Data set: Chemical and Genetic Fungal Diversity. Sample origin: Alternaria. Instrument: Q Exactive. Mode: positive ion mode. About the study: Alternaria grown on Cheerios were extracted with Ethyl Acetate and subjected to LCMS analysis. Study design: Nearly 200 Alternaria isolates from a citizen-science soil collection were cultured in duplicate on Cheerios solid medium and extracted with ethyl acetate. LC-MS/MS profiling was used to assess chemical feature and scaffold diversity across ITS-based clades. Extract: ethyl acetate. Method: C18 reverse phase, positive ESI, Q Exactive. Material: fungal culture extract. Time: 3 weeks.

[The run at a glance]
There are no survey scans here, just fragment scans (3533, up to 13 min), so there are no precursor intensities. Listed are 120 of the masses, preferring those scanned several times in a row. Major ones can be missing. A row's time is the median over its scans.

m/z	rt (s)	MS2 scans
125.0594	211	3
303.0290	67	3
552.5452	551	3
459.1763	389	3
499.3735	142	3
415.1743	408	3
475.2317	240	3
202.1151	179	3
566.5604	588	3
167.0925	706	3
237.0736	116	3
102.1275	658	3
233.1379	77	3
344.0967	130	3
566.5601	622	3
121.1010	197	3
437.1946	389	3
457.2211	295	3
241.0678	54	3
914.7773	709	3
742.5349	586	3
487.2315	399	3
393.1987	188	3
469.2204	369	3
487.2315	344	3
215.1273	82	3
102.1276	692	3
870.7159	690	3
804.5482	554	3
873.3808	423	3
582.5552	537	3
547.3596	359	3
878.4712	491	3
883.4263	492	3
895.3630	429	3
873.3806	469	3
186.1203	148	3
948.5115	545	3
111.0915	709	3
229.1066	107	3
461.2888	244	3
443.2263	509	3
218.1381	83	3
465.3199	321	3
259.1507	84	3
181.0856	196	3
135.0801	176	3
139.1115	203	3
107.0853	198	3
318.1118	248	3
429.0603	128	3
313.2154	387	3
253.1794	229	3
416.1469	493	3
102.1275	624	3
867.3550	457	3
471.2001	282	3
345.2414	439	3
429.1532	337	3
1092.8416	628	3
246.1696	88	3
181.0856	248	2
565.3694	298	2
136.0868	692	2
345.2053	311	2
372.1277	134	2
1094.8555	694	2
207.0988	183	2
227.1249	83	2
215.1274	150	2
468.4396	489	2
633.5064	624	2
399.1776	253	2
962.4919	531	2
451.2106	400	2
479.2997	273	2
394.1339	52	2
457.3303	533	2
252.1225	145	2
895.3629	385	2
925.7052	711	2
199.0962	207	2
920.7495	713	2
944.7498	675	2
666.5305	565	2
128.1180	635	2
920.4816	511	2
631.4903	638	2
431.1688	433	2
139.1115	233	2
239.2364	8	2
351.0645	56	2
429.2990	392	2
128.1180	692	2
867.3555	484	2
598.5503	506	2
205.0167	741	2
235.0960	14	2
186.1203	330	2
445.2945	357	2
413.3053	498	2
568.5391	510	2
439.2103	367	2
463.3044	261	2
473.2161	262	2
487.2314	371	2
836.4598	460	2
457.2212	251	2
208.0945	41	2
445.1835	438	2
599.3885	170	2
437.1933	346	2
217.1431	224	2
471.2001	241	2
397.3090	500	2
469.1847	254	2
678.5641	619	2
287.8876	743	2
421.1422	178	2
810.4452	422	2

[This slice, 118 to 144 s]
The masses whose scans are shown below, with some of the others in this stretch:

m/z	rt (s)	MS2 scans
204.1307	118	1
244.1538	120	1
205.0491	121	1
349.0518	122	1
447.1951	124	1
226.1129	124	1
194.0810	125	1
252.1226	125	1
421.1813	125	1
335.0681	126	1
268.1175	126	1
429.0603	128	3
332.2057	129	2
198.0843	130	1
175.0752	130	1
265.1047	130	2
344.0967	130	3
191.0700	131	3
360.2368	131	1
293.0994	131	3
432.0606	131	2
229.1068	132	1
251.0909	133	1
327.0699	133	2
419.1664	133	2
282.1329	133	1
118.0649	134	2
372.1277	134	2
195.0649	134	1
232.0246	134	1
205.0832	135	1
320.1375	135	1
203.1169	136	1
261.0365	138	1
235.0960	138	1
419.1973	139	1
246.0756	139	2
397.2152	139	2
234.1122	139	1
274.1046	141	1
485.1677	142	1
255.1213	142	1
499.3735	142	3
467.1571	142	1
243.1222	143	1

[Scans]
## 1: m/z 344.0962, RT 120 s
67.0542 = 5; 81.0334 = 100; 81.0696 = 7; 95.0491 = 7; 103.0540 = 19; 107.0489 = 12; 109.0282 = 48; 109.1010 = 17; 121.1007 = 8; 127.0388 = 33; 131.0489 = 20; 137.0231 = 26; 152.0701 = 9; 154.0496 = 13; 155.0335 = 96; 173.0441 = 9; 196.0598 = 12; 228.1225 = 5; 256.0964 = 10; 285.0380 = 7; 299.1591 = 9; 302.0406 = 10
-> C14H18NO9+; most likely C14H14O9 as [M+NH4]+. No structure assigned. This scan alone may not settle the call.
Annotated peaks: m/z 67.0542 C5H7+ | m/z 81.0334 C5H5O+ | m/z 81.0696 C6H9+ | m/z 95.0491 C6H7O+ | m/z 103.0540 C8H7+ | m/z 107.0489 C7H7O+ | m/z 109.0282 C6H5O2+ | m/z 109.1010 C8H13+ | m/z 127.0388 C6H7O3+ | m/z 131.0489 C9H7O+ | m/z 137.0231 C7H5O3+ | m/z 152.0701 C8H10NO2+ loss of C6H8O7 | m/z 154.0496 C7H8NO3+ loss of C7H10O6 | m/z 155.0335 C7H7O4+ loss of C7H11NO5 | m/z 173.0441 C7H9O5+ loss of C7H9NO4 | m/z 196.0598 C9H10NO4+ loss of C5H8O5 | m/z 228.1225 C11H18NO4+ loss of C3O5

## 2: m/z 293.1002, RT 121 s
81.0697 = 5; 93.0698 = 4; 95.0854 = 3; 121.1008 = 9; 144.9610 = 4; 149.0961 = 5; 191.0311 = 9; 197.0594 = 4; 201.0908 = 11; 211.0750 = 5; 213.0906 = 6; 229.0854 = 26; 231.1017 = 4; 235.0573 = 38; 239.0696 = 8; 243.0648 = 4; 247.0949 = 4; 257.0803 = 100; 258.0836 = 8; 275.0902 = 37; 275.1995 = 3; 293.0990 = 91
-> Precursor loses H2O to 275.0902, 2 H2O to 257.0803, CH2O2 + H2O to 229.0854. Low-mass fragments fit 81.0697 C6H9+. Formula: undetermined. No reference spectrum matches.

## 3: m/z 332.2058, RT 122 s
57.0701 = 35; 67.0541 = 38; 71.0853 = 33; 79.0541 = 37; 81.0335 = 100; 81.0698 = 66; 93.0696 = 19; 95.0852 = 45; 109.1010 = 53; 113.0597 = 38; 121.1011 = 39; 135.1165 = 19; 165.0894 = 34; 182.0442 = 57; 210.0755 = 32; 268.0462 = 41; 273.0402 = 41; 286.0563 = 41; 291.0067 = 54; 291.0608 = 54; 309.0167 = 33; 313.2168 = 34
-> Best ion formula, uncertain: C16H30NO6+. This scan alone may not settle the call.
Annotated peaks: m/z 57.0701 C4H9+ | m/z 67.0541 C5H7+ | m/z 71.0853 C5H11+ | m/z 79.0541 C6H7+ | m/z 81.0335 C5H5O+ | m/z 81.0698 C6H9+ | m/z 93.0696 C7H9+ | m/z 95.0852 C7H11+ | m/z 109.1010 C8H13+ | m/z 113.0597 C6H9O2+ | m/z 135.1165 C10H15+ loss of C6H15NO6 | m/z 182.0442 C8H8NO4+

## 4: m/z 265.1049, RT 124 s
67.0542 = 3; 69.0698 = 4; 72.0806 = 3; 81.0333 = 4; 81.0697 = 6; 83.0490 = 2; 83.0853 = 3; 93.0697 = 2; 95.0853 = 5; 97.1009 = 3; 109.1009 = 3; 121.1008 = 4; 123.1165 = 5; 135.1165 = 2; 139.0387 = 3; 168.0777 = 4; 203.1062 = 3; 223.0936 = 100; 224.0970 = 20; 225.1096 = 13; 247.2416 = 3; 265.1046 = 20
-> Precursor loses C2H2O to 223.0936. Low-mass fragments fit 95.0853 C7H11+, 81.0697 C6H9+. Formula: undetermined. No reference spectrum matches.

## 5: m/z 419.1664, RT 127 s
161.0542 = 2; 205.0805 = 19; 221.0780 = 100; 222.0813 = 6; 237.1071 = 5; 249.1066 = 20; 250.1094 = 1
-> Best ion formula, uncertain: C20H28NaO8+.
Annotated peaks: m/z 221.0780 C10H14NaO4+ loss of C10H14O4

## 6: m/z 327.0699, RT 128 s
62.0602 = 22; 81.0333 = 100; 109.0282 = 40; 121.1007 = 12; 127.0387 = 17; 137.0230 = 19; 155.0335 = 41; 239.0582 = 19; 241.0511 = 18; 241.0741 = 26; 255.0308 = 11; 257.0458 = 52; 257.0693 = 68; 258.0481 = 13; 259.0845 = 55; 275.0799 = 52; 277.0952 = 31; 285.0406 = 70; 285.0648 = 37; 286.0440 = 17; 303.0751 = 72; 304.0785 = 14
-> Best ion formula, uncertain: C14H15O9+. This ion alone may not settle the call. Much of the strong signal is not assigned to this ion.

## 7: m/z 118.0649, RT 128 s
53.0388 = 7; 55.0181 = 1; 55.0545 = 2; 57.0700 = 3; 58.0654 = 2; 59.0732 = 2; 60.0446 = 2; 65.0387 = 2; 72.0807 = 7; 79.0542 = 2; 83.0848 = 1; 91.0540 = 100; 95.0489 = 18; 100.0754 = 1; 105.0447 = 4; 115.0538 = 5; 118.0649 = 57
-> Ion formula C8H8N+; adduct and structure open.
Annotated peaks: m/z 53.0388 C4H5+ loss of C4H3N | m/z 91.0540 C7H7+ loss of HCN

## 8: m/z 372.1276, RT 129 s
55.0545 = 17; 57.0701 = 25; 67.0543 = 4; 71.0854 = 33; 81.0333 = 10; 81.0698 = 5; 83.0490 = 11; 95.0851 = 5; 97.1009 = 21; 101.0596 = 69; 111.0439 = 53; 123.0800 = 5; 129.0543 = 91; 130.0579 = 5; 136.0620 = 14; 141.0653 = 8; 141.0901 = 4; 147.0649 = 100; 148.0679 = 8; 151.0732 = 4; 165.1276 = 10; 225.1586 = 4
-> Low-mass fragments fit 147.0649 C6H11O4+, 141.0653 C6H9N2O2+, 136.0620 C5H6N5+, 129.0543 C6H9O3+, 123.0800 C8H11O+, 111.0439 C6H7O2+, 101.0596 C5H9O2+, 97.1009 C7H13+, 83.0490 C5H7O+, 81.0333 C5H5O+, 71.0854 C5H11+, 57.0701 C4H9+, 55.0545 C4H7+. Formula: undetermined. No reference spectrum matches.

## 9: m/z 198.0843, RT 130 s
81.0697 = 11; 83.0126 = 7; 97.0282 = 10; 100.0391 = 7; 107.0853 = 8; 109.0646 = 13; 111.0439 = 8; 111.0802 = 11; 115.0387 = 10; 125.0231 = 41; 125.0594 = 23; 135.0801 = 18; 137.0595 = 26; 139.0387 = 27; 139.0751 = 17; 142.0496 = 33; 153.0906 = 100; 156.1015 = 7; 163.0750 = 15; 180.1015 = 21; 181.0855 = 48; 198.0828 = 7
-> Ion formula C10H13O4+; adduct and structure open. What was isolated is the M+1 isotope of that ion.

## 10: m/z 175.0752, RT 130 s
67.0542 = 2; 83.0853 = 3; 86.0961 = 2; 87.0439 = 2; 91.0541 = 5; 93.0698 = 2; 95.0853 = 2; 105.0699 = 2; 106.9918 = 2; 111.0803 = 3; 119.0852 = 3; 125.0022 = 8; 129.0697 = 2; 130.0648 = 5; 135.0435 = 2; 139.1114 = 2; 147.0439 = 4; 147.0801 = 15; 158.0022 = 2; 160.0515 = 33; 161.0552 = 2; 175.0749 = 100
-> Ion formula C11H11O2+; adduct and structure open.
Annotated peaks: m/z 67.0542 C5H7+ loss of C6H4O2 | m/z 87.0439 C4H7O2+ loss of C7H4 | m/z 91.0541 C7H7+ loss of C4H4O2 | m/z 93.0698 C7H9+ loss of C4H2O2 | m/z 105.0699 C8H9+ loss of C3H2O2 | m/z 119.0852 C9H11+ loss of C2O2 | m/z 129.0697 C10H9+ loss of CH2O2 | m/z 135.0435 C8H7O2+ loss of C3H4 | m/z 147.0439 C9H7O2+ loss of C2H4 | m/z 147.0801 C10H11O+ loss of CO | m/z 160.0515 C10H8O2+• | m/z 175.0749 C11H11O2+ (precursor)
Possible structures for C11H10O2 [M+H]+ (probability): 0.18 Menadiol, Cc1cc(O)c2ccccc2c1O | 0.82 none of these

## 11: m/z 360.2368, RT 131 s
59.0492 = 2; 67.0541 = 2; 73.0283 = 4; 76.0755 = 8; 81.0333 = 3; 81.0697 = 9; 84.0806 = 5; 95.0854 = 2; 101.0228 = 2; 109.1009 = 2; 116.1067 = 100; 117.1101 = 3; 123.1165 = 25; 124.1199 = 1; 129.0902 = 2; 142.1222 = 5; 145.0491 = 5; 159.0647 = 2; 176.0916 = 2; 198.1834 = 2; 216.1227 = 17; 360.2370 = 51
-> C18H34NO6+; most likely C18H33NO6 as [M+H]+. No structure assigned.
Annotated peaks: m/z 76.0755 C3H10NO+ | m/z 81.0697 C6H9+ | m/z 84.0806 C5H10N+ | m/z 116.1067 C6H14NO+ | m/z 123.1165 C9H15+ | m/z 142.1222 C8H16NO+ | m/z 145.0491 C6H9O4+ | m/z 216.1227 C10H18NO4+ loss of C8H16O2 | m/z 360.2370 C18H34NO6+ (precursor)

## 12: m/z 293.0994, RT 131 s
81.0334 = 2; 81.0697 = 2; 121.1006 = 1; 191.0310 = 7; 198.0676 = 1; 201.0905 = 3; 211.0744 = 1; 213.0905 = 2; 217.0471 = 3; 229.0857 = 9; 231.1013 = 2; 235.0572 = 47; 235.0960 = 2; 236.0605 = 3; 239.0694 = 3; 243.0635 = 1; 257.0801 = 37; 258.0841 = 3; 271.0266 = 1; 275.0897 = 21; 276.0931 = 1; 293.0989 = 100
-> Best ion formula, uncertain: C13H18NaO6+. This ion alone may not settle the call.

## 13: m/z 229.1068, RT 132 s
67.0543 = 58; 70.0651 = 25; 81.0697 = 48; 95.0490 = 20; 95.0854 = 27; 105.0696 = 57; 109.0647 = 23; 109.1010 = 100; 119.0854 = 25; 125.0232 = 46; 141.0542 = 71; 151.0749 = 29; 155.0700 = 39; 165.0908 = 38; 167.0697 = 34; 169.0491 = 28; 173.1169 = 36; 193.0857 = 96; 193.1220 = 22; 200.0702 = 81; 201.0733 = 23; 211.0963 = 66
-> Precursor loses H2O to 211.0963, 2 H2O to 193.0857, CH2O2 + H2O to 165.0908, C6H10O5 to 67.0543. Low-mass fragments fit 173.1169 C9H17O3+, 169.0491 C8H9O4+, 165.0908 C10H13O2+, 155.0700 C8H11O3+, 141.0542 C7H9O3+, 125.0232 C6H5O3+, 119.0854 C9H11+, 109.1010 C8H13+, 109.0647 C7H9O+, 105.0696 C8H9+, 95.0854 C7H11+, 95.0490 C6H7O+, 81.0697 C6H9+, 70.0651 C4H8N+, 67.0543 C5H7+. Possible markers: 70.0651 (proline immonium). Formula: undetermined. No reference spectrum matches.

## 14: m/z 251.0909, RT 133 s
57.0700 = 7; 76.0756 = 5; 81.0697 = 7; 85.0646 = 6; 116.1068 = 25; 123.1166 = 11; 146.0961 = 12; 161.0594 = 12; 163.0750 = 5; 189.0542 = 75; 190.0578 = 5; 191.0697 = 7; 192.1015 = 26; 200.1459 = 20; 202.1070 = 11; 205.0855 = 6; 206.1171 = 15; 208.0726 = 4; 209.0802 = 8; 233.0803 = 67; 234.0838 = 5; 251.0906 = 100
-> Tentatively Citrinin, CC1=C2C(=COC(C)C2C)C(=O)C(C(=O)O)=C1O or a related isomer (C13H14O5, [M+H]+).
Annotated peaks: m/z 57.0700 C4H9+ loss of C9H6O5 | m/z 81.0697 C6H9+ loss of C7H6O5 | m/z 85.0646 C5H9O+ loss of C8H6O4 | m/z 161.0594 C10H9O2+ loss of C3H6O3 | m/z 163.0750 C10H11O2+ loss of C3H4O3 | m/z 189.0542 C11H9O3+ loss of C2H6O2 | m/z 191.0697 C11H11O3+ loss of C2H4O2 | m/z 205.0855 C12H13O3+ loss of CH2O2 | m/z 209.0802 C11H13O4+ loss of C2H2O | m/z 233.0803 C13H13O4+ loss of H2O | m/z 251.0906 C13H15O5+ (precursor)
Possible structures for C13H14O5 [M+H]+ (probability): 0.31 Citrinin, CC1=C2C(=COC(C)C2C)C(=O)C(C(=O)O)=C1O | 0.69 none of these

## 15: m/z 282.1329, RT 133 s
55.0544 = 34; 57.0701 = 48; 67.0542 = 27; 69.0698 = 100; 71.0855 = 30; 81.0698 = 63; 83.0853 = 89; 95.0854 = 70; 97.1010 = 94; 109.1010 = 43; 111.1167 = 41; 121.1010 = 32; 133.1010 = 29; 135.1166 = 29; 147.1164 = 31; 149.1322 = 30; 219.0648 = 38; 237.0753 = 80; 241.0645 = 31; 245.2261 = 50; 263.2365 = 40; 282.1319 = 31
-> Best ion formula, uncertain: C14H20NO5+.
Annotated peaks: m/z 55.0544 C4H7+ | m/z 57.0701 C4H9+ | m/z 67.0542 C5H7+ | m/z 69.0698 C5H9+ | m/z 71.0855 C5H11+ | m/z 81.0698 C6H9+ | m/z 83.0853 C6H11+ loss of C8H9NO5 | m/z 95.0854 C7H11+ loss of C7H9NO5 | m/z 97.1010 C7H13+ loss of C7H7NO5 | m/z 109.1010 C8H13+ loss of C6H7NO5 | m/z 111.1167 C8H15+ loss of C6H5NO5 | m/z 133.1010 C10H13+ loss of C4H7NO5 | m/z 135.1166 C10H15+ loss of C4H5NO5 | m/z 147.1164 C11H15+ loss of C3H5NO5 | m/z 149.1322 C11H17+ loss of C3H3NO5 | m/z 219.0648 C12H11O4+ | m/z 237.0753 C12H13O5+ loss of C2H7N | m/z 282.1319 C14H20NO5+ (precursor)

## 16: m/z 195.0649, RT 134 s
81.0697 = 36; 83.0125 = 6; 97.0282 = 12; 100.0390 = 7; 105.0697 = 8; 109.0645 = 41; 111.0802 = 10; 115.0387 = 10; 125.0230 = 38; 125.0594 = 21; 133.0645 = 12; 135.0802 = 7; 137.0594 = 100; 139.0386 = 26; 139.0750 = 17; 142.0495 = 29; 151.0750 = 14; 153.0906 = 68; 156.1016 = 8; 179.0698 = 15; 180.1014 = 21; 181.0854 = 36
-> C10H11O4+; most likely C10H10O4 as [M+H]+. No structure assigned.
Annotated peaks: m/z 81.0697 C6H9+ loss of C4H2O4 | m/z 83.0125 C4H3O2+ loss of C6H8O2 | m/z 97.0282 C5H5O2+ loss of C5H6O2 | m/z 105.0697 C8H9+ loss of C2H2O4 | m/z 109.0645 C7H9O+ loss of C3H2O3 | m/z 111.0802 C7H11O+ loss of C3O3 | m/z 115.0387 C5H7O3+ loss of C5H4O | m/z 125.0230 C6H5O3+ loss of C4H6O | m/z 125.0594 C7H9O2+ loss of C3H2O2 | m/z 133.0645 C9H9O+ loss of CH2O3 | m/z 137.0594 C8H9O2+ loss of C2H2O2 | m/z 139.0386 C7H7O3+ loss of C3H4O | m/z 139.0750 C8H11O2+ loss of C2O2 | m/z 151.0750 C9H11O2+ loss of CO2

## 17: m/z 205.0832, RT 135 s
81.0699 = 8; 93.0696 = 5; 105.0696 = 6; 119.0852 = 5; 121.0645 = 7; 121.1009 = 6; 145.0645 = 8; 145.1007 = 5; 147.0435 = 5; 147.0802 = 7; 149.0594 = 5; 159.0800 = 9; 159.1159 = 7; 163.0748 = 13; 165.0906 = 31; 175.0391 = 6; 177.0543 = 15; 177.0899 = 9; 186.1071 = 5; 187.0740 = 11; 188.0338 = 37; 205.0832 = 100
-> Best ion formula, uncertain: C10H14NaO3+. This scan alone may not settle the call.

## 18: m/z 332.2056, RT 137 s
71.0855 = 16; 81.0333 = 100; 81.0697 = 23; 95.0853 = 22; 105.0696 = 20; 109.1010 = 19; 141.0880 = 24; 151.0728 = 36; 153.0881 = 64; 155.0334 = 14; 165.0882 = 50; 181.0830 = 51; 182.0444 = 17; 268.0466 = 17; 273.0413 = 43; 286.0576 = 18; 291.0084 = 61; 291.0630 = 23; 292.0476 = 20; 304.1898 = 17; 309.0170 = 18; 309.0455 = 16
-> Best ion formula, uncertain: C16H30NO6+. This scan alone may not settle the call.

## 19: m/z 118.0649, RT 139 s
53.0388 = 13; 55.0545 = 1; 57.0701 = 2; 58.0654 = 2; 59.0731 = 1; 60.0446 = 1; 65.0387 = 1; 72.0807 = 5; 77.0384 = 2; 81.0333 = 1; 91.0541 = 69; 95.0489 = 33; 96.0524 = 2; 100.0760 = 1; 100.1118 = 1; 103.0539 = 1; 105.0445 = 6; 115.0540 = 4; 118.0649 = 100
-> Ion formula C8H8N+; adduct and structure open.
Annotated peaks: m/z 53.0388 C4H5+ loss of C4H3N | m/z 91.0541 C7H7+ loss of HCN | m/z 118.0649 C8H8N+ (precursor)

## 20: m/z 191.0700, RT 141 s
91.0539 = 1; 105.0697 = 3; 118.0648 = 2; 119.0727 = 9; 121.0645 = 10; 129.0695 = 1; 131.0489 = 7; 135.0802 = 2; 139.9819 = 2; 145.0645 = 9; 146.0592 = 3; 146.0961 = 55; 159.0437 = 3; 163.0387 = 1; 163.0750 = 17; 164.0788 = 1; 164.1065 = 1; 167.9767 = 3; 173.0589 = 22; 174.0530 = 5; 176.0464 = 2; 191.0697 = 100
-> Ion formula C11H11O3+; adduct and structure open.
Annotated peaks: m/z 105.0697 C8H9+ loss of C3H2O3 | m/z 121.0645 C8H9O+ loss of C3H2O2 | m/z 131.0489 C9H7O+ loss of C2H4O2 | m/z 145.0645 C10H9O+ loss of CH2O2 | m/z 159.0437 C10H7O2+ loss of CH4O | m/z 163.0750 C10H11O2+ loss of CO | m/z 173.0589 C11H9O2+ loss of H2O | m/z 191.0697 C11H11O3+ (precursor)

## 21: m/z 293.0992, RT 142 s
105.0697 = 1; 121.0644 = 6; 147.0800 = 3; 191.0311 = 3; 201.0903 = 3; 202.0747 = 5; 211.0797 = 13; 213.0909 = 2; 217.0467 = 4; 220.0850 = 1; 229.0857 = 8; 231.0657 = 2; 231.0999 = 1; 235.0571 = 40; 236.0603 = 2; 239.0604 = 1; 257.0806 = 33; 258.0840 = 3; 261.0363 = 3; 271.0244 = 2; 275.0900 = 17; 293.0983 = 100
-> Ion formula C13H18NaO6+; adduct and structure open. This ion alone may not settle the call.

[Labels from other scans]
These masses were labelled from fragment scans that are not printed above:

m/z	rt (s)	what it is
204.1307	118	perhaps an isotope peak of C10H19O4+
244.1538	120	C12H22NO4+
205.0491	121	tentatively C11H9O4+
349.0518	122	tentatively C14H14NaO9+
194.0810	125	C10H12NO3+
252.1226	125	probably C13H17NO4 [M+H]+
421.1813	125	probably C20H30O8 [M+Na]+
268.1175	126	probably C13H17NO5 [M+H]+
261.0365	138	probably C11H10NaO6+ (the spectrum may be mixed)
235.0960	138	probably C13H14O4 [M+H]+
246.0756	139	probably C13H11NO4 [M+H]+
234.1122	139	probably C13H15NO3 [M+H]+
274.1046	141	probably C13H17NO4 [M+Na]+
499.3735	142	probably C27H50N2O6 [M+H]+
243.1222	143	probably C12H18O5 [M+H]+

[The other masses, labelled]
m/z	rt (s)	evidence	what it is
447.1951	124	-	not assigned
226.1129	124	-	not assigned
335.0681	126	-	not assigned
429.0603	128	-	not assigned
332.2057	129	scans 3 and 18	tentatively C16H30NO6+
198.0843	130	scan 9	perhaps an isotope peak of C10H13O4+
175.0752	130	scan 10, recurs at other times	C11H11O2+ (perhaps background, or a peak's tail)
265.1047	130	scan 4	not assigned
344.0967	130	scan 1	probably C14H14O9 [M+NH4]+
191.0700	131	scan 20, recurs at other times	C11H11O3+ (perhaps background, or a peak's tail)
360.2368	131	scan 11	probably C18H33NO6 [M+H]+
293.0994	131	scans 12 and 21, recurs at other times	tentatively C13H18NaO6+ (perhaps background, or a peak's tail)
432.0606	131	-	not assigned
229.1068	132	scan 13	not assigned
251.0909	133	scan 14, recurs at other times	tentatively Citrinin or an isomer, C13H14O5 [M+H]+ (perhaps background, or a peak's tail)
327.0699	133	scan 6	tentatively C14H15O9+ (the spectrum may be mixed)
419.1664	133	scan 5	tentatively C20H28NaO8+
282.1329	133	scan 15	tentatively C14H20NO5+
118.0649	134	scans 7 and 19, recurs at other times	C8H8N+ (perhaps background, or a peak's tail)
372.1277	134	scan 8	not assigned
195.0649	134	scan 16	probably C10H10O4 [M+H]+
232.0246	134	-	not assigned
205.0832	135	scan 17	tentatively C10H14NaO3+
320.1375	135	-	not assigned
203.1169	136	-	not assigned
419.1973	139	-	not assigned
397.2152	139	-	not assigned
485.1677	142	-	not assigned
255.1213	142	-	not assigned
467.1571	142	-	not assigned